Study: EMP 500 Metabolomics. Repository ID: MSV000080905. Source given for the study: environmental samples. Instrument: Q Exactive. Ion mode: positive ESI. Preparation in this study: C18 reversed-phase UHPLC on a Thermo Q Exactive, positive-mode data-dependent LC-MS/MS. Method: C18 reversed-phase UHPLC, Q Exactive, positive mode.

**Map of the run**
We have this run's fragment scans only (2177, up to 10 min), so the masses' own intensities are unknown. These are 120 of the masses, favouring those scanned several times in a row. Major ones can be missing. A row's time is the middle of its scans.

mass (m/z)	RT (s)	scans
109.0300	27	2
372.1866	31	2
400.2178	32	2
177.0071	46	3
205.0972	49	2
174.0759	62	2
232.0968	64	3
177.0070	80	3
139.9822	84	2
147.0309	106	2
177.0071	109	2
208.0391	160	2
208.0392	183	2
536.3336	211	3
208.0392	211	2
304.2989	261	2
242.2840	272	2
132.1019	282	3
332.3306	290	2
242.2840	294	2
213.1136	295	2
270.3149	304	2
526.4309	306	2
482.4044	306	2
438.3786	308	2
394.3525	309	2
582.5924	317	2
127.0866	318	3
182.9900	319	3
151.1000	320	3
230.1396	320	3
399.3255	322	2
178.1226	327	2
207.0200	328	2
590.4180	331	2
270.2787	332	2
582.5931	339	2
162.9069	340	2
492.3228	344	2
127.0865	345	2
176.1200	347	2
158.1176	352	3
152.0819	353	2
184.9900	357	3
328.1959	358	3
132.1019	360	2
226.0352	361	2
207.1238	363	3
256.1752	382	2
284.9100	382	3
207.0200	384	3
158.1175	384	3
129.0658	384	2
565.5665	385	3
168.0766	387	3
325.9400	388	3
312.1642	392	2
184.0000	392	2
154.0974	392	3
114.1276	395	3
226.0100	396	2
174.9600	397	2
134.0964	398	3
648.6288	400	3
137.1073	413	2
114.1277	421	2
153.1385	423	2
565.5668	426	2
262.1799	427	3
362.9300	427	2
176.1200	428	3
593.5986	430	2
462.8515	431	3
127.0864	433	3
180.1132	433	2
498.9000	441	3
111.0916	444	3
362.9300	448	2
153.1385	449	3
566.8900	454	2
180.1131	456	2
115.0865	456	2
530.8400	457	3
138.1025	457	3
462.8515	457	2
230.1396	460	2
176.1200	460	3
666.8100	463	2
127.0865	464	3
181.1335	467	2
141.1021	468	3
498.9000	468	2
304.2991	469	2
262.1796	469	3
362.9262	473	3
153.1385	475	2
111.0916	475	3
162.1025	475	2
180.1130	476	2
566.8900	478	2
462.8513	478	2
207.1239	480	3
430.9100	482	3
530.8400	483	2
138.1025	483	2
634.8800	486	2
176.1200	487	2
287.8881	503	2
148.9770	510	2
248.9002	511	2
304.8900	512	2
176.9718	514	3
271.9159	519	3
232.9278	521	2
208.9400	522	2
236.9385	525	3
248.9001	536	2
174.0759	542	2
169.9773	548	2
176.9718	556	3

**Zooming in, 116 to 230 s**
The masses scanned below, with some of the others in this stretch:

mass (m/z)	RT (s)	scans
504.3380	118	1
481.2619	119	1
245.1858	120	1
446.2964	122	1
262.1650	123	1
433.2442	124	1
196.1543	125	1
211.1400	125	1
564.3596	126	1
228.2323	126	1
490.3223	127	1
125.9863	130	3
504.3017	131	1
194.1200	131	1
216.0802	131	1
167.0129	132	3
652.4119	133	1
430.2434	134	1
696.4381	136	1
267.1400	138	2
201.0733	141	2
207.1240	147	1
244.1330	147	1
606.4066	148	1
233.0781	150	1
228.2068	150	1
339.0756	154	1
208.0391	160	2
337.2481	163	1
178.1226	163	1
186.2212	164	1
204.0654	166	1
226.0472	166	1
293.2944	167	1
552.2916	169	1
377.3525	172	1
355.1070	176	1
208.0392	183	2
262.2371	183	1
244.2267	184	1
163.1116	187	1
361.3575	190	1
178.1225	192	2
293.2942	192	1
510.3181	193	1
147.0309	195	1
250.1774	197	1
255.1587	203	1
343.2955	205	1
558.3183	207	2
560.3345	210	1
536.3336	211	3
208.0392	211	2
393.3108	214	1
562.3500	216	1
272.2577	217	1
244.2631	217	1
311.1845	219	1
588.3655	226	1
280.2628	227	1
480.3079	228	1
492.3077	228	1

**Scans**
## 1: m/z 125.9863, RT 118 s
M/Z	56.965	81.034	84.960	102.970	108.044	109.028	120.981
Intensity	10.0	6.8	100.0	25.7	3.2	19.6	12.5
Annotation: Probably not a sample metabolite as such: calcium adduct ion, CaC3H4NO2+. (p = 0.65)

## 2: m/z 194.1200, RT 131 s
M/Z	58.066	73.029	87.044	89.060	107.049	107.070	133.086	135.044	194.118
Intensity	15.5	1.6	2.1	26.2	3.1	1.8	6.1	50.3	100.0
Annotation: Likely formula C11H15NO2 ([M+H]+, ion C11H16NO2+). (p = 0.83).
Peaks: 194.118 precursor; 135.044 C8H7O2+ loss of C3H9N; 107.049 C7H7O+ loss of C4H9NO; 87.044 C4H7O2+; 58.066 C3H8N+
Structure candidates for C11H15NO2 [M+H]+, most likely first: Butyl 4-aminobenzoate, CCCCOC(=O)c1ccc(N)cc1 (0.20); pentyl pyridine-4-carboxylate, CCCCCOC(=O)c1ccncc1 (0.04); not listed (0.76)

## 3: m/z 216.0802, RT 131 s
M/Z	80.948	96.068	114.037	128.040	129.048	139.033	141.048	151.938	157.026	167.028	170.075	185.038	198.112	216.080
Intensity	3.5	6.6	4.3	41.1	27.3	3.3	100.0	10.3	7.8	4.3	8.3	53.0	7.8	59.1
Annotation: Tentatively Ovothiol B, CNC(Cc1c(S)ncn1C)C(=O)O (C8H13N3O2S, [M+H]+). (p = 0.67). Likely class: Carboxylic acids and derivatives.
Peaks: 216.080 precursor; 185.038 C7H9N2O2S+ loss of CH5N; 170.075 C7H12N3S+ loss of CH2O2; 167.028 C7H7N2OS+; 141.048 C6H9N2S+ loss of C2H5NO2; 129.048 C5H9N2S+ loss of C3H5NO2; 114.037 C5H8NS+
Structure candidates for C8H13N3O2S [M+H]+, most likely first: Ovothiol B, CNC(Cc1c(S)ncn1C)C(=O)O (0.67); not listed (0.33)

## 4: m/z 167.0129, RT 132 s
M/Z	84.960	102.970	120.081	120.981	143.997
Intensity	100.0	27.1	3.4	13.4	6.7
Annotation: Likely inorganic or metal-containing ion. (p = 0.80)

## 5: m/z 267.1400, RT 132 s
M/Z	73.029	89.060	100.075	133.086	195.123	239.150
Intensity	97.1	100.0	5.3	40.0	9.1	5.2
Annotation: Low-mass fragments fit 89.060 C4H9O2+, 73.029 C3H5O2+. Often a marker: 89.060 (polyethylene glycol unit); isomers are possible. Formula: undetermined. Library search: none.

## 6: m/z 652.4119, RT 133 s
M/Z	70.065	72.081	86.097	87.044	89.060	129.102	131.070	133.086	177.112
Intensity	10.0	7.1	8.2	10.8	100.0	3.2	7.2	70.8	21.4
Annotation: Best ion formula, uncertain: C28H62NO15+. (p = 0.90). Likely class: Organooxygen compounds.
Peaks: 177.112 C8H17O4+; 133.086 C6H13O3+; 131.070 C6H11O3+; 89.060 C4H9O2+; 87.044 C4H7O2+

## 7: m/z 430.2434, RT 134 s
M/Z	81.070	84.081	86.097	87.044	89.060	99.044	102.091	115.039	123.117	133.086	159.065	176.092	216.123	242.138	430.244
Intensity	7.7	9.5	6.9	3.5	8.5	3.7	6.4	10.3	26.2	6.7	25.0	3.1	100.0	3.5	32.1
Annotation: [M+H]+ of C21H35NO8, probably COC(=O)CCC(=O)OCCN1C(C)(C)CC(OC(=O)CCC(=O)OC)CC1(C)C. (p = 0.76). Likely class: Carboxylic acids and derivatives.
Peaks: 430.244 precursor; 216.123 C10H18NO4+; 159.065 C7H11O4+; 133.086 C6H13O3+; 123.117 C9H15+; 115.039 C5H7O3+; 102.091 C5H12NO+; 89.060 C4H9O2+; 86.097 C5H12N+; 84.081 C5H10N+ tetrahydropyridinium (piperidine type); 81.070 C6H9+
Structure candidates for C21H35NO8 [M+H]+, most likely first: COC(=O)CCC(=O)OCCN1C(C)(C)CC(OC(=O)CCC(=O)OC)CC1(C)C (0.76); not listed (0.24)

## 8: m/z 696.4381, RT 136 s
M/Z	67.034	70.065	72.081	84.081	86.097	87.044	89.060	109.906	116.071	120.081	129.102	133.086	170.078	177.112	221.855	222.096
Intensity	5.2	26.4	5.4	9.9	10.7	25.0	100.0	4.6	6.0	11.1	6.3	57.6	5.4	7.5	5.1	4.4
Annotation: Best ion formula, uncertain: C30H66NO16+. (p = 0.67).
Peaks: 222.096 C8H16NO6+; 177.112 C8H17O4+; 133.086 C6H13O3+; 89.060 C4H9O2+; 87.044 C4H7O2+

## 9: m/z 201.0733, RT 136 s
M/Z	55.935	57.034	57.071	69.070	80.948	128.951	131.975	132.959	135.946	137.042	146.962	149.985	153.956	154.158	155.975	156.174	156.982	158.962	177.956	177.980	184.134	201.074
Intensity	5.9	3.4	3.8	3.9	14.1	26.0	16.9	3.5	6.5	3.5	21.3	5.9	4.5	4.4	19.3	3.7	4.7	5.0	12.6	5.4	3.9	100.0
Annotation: Likely inorganic or metal-containing ion. (p = 0.80)

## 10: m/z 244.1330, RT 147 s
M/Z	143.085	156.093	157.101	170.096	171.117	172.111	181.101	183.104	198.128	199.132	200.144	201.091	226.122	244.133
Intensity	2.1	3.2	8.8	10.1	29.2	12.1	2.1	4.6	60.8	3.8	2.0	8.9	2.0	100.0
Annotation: Likely formula C15H17NO2 ([M+H]+, ion C15H18NO2+). (p = 0.73).
Peaks: 244.133 precursor; 201.091 C13H13O2+ loss of C2H5N; 198.128 C14H16N+ loss of CH2O2; 172.111 C12H14N+ loss of C3H4O2; 171.117 C13H15+ loss of C2H3NO2; 170.096 C12H12N+ loss of C3H6O2; 157.101 C12H13+ loss of C3H5NO2

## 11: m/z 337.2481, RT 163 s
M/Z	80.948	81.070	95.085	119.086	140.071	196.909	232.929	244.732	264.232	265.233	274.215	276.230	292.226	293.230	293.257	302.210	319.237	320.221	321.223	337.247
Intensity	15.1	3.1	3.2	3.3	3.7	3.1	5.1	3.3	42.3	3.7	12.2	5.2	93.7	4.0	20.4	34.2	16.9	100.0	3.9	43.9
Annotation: Best ion formula, uncertain: C19H33N2O3+. (p = 0.90).
Peaks: 337.247 precursor; 320.221 C19H30NO3+ loss of NH3; 319.237 C19H31N2O2+ loss of H2O; 302.210 C19H28NO2+ loss of H2O + NH3; 292.226 C18H30NO2+ loss of CH3NO; 264.232 C17H30NO+ loss of C2H3NO2

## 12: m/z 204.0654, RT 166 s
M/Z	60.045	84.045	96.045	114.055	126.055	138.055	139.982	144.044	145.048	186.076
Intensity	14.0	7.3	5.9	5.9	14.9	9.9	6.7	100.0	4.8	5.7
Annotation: Likely formula C11H9NO3 ([M+H]+, ion C11H10NO3+). (p = 0.95). Likely class: Indoles and derivatives.
Peaks: 144.044 C9H6NO+ loss of C2H4O2; 138.055 C7H8NO2+ loss of C4H2O; 96.045 C5H6NO+; 84.045 C4H6NO+
Structure candidates for C11H9NO3 [M+H]+, most likely first: 3-(1H-indol-3-yl)-3-oxopropanoic acid, O=C(O)CC(=O)c1c[nH]c2ccccc12 (0.06); COC(=O)C(=O)c1c[nH]c2ccccc12 (0.05); not listed (0.89)

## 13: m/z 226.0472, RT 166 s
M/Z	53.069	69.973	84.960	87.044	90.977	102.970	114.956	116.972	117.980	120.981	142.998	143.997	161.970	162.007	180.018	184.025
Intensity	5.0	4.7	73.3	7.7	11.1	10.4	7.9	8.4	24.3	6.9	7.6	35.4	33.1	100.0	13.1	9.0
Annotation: Comes out with scan 12, and together they fit one molecule, C11H9NO3, as [M+H]+ there and [M+Na]+ here. So this ion is probably C11H9NNaO3+.

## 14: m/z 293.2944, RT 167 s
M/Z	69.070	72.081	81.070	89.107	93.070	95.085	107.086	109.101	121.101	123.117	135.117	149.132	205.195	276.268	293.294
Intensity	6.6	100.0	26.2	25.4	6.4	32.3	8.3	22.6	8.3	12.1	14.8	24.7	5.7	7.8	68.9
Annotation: Level 3: related to FA 15:1 amide of putrescine, with -H2O (-18.0106 Da). Ion formula C19H37N2+. Reads as water lost: an anhydro form, or an in-source dehydration ion of the same compound. The formula is firmer than the structure.
Peaks: 293.294 precursor; 276.268 C19H34N+ loss of NH3; 205.195 C15H25+ loss of C4H12N2; 149.132 C11H17+; 135.117 C10H15+; 123.117 C9H15+; 121.101 C9H13+; 109.101 C8H13+; 107.086 C8H11+; 95.085 C7H11+; 93.070 C7H9+; 89.107 C4H13N2+; 81.070 C6H9+; 72.081 C4H10N+; 69.070 C5H9+

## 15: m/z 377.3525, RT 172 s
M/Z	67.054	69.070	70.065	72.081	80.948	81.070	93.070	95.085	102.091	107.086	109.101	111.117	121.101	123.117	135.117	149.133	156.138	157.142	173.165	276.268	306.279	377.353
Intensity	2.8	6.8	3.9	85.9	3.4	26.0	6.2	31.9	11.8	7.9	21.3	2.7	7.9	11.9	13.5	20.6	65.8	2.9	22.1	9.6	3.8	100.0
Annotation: Likely formula C24H44N2O ([M+H]+, ion C24H45N2O+). (p = 0.97). Likely class: Prenol lipids.
Peaks: 377.353 precursor; 306.279 C20H36NO+ loss of C4H9N; 276.268 C19H34N+; 173.165 C9H21N2O+; 156.138 C9H18NO+; 149.133 C11H17+; 135.117 C10H15+; 123.117 C9H15+; 121.101 C9H13+; 109.101 C8H13+; 107.086 C8H11+; 102.091 C5H12NO+; 95.085 C7H11+; 93.070 C7H9+; 81.070 C6H9+; 72.081 C4H10N+; 70.065 C4H8N+; 69.070 C5H9+

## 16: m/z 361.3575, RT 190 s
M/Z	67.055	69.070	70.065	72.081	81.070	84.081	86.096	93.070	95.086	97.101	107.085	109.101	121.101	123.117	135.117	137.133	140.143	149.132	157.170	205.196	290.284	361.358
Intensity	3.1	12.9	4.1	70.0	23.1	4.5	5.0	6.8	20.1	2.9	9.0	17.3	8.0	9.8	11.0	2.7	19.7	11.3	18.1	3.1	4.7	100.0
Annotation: Likely formula C24H44N2 ([M+H]+, ion C24H45N2+). (p = 0.90).
Peaks: 361.358 precursor; 290.284 C20H36N+ loss of C4H9N; 205.196 C15H25+; 157.170 C9H21N2+; 149.132 C11H17+; 140.143 C9H18N+; 135.117 C10H15+; 123.117 C9H15+; 121.101 C9H13+; 109.101 C8H13+; 107.085 C8H11+; 97.101 C7H13+; 95.086 C7H11+; 93.070 C7H9+; 86.096 C5H12N+; 84.081 C5H10N+; 81.070 C6H9+; 72.081 C4H10N+; 70.065 C4H8N+; 69.070 C5H9+; 67.055 C5H7+

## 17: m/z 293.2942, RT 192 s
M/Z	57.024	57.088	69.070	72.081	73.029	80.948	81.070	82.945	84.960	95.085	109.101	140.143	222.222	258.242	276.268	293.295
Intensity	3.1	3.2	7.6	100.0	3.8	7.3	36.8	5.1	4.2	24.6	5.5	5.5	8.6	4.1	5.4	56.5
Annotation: Likely formula C19H36N2 ([M+H]+, ion C19H37N2+). (p = 0.85).
Peaks: 293.295 precursor; 276.268 C19H34N+ loss of NH3; 222.222 C15H28N+ loss of C4H9N; 140.143 C9H18N+; 109.101 C8H13+; 95.085 C7H11+; 81.070 C6H9+; 72.081 C4H10N+; 69.070 C5H9+
Structure candidates for C19H36N2 [M+H]+, most likely first: CC(C)=CCCC(C)=CCCC(C)=CCNCCCCN (0.39); not listed (0.61)

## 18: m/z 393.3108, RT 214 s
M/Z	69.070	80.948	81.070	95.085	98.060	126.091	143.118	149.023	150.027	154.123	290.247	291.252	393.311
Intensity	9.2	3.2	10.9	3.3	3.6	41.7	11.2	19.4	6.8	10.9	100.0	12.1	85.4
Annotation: Composition C23H41N2O3+; not identified further. (p = 0.97).
Peaks: 393.311 precursor; 290.247 C19H32NO+; 154.123 C9H16NO+; 149.023 C8H5O3+; 143.118 C7H15N2O+; 126.091 C7H12NO+; 81.070 C6H9+; 69.070 C5H9+

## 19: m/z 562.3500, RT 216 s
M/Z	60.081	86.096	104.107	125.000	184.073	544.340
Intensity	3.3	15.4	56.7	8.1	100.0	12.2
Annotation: Probably PC 20:2, C28H52NO8P, as [M+H]+. (p = 0.83).
Peaks: 544.340 C28H51NO7P+ loss of H2O; 184.073 C5H15NO4P+; 125.000 C2H6O4P+; 104.107 C5H14NO+; 86.096 C5H12N+

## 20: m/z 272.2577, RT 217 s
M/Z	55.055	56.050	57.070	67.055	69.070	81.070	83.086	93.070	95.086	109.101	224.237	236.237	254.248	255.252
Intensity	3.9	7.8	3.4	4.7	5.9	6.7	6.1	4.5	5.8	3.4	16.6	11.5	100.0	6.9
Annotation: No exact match. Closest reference: SPB 17:1;O2 ([M+H]+ 286.2741), shifted by -14.0157 (-CH2). Likely C16H33NO2, observed as [M+H]+. Reads as one CH2 fewer (demethylated form or lower homolog). The link is tentative.
Peaks: 254.248 C16H32NO+ loss of H2O; 236.237 C16H30N+ loss of 2 H2O; 224.237 C15H30N+ loss of CH4O2; 109.101 C8H13+; 95.086 C7H11+; 93.070 C7H9+; 83.086 C6H11+; 81.070 C6H9+; 69.070 C5H9+; 67.055 C5H7+; 57.070 C4H9+; 56.050 C3H6N+; 55.055 C4H7+

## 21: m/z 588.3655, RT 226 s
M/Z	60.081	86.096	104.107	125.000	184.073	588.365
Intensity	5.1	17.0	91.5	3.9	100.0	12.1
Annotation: Lipid PC 22:3 (C30H54NO8P, [M+H]+); chains and positions are not fixed. (p = 0.95).
Peaks: 588.365 precursor; 184.073 C5H15NO4P+; 104.107 C5H14NO+; 86.096 C5H12N+; 60.081 C3H10N+

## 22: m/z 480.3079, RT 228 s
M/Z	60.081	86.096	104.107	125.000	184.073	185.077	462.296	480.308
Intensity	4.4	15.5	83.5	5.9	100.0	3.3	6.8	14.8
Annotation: LPC 15:1, C23H46NO7P, [M+H]+; lysophosphatidylcholine by its class-specific fragments. Double-bond position and branching are not determined.
Peaks: 480.308 precursor; 462.296 C23H45NO6P+ loss of H2O; 184.073 C5H15NO4P+; 125.000 C2H6O4P+; 104.107 C5H14NO+; 86.096 C5H12N+; 60.081 C3H10N+

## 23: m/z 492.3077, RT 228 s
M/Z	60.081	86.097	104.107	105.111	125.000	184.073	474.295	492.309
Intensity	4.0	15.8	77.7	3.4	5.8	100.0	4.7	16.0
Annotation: Lipid: LPC 16:2 (C24H46NO7P, [M+H]+).
Peaks: 492.309 precursor; 184.073 C5H15NO4P+; 125.000 C2H6O4P+; 104.107 C5H14NO+; 86.097 C5H12N+

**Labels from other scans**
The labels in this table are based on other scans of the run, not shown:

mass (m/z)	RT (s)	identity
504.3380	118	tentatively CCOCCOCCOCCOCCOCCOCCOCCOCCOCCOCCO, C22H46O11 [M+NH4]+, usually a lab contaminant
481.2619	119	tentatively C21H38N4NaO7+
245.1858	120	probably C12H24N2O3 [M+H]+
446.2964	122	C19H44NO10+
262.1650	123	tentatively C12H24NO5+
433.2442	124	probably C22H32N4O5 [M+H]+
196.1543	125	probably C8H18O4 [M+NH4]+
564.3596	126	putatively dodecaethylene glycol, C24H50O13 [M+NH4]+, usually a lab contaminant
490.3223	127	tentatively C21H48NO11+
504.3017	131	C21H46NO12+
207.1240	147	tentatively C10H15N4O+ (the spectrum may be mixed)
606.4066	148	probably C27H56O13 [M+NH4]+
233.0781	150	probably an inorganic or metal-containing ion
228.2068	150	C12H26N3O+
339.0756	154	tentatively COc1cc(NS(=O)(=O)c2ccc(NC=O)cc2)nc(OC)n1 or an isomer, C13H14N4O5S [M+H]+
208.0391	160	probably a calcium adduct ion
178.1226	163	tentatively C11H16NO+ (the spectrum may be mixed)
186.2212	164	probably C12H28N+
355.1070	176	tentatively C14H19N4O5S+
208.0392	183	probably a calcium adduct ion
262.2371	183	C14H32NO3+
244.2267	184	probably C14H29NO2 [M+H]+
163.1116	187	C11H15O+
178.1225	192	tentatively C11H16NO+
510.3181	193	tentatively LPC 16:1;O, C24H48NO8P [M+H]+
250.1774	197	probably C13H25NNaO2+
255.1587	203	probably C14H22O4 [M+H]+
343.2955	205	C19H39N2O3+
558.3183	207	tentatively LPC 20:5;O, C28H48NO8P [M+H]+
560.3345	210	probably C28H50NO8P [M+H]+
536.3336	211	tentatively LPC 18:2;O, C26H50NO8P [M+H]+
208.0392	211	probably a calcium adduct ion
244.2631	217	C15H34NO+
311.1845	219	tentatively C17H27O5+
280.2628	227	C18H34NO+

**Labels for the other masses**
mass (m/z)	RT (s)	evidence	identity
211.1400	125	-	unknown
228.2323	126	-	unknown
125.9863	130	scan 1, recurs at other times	probably a calcium adduct ion (perhaps background, or a peak's tail)
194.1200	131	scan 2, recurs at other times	probably C11H15NO2 [M+H]+ (perhaps background, or a peak's tail)
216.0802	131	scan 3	tentatively Ovothiol B, C8H13N3O2S [M+H]+
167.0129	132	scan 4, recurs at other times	probably an inorganic or metal-containing ion (perhaps background, or a peak's tail)
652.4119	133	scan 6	tentatively C28H62NO15+, in a PEG-type series, so probably a contaminant
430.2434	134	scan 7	likely COC(=O)CCC(=O)OCCN1C(C)(C)CC(OC(=O)CCC(=O)OC)CC1(C)C, C21H35NO8 [M+H]+, usually a lab contaminant
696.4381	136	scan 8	tentatively C30H66NO16+, in a PEG-type series, so probably a contaminant
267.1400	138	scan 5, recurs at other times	unknown (perhaps background, or a peak's tail)
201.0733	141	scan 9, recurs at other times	probably an inorganic or metal-containing ion (perhaps background, or a peak's tail)
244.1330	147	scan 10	probably C15H17NO2 [M+H]+
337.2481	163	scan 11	tentatively C19H33N2O3+
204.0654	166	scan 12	probably C11H9NO3 [M+H]+
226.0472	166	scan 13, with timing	probably [M+Na]+ of the molecule that gives 204.0654 (C11H9NO3)
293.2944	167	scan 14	C19H37N2+
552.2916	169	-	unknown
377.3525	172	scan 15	probably C24H44N2O [M+H]+
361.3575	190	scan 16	probably C24H44N2 [M+H]+
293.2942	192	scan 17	probably C19H36N2 [M+H]+
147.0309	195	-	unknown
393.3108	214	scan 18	C23H41N2O3+
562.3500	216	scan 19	likely PC 20:2, C28H52NO8P [M+H]+
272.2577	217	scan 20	probably C16H33NO2 [M+H]+
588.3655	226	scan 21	PC 22:3, C30H54NO8P [M+H]+
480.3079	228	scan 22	LPC 15:1, C23H46NO7P [M+H]+
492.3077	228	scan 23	LPC 16:2, C24H46NO7P [M+H]+

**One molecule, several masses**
- At 166 s, 2 masses probably come from one molecule, C11H9NO3: 204.0654 [M+H]+ and 226.0472 [M+Na]+.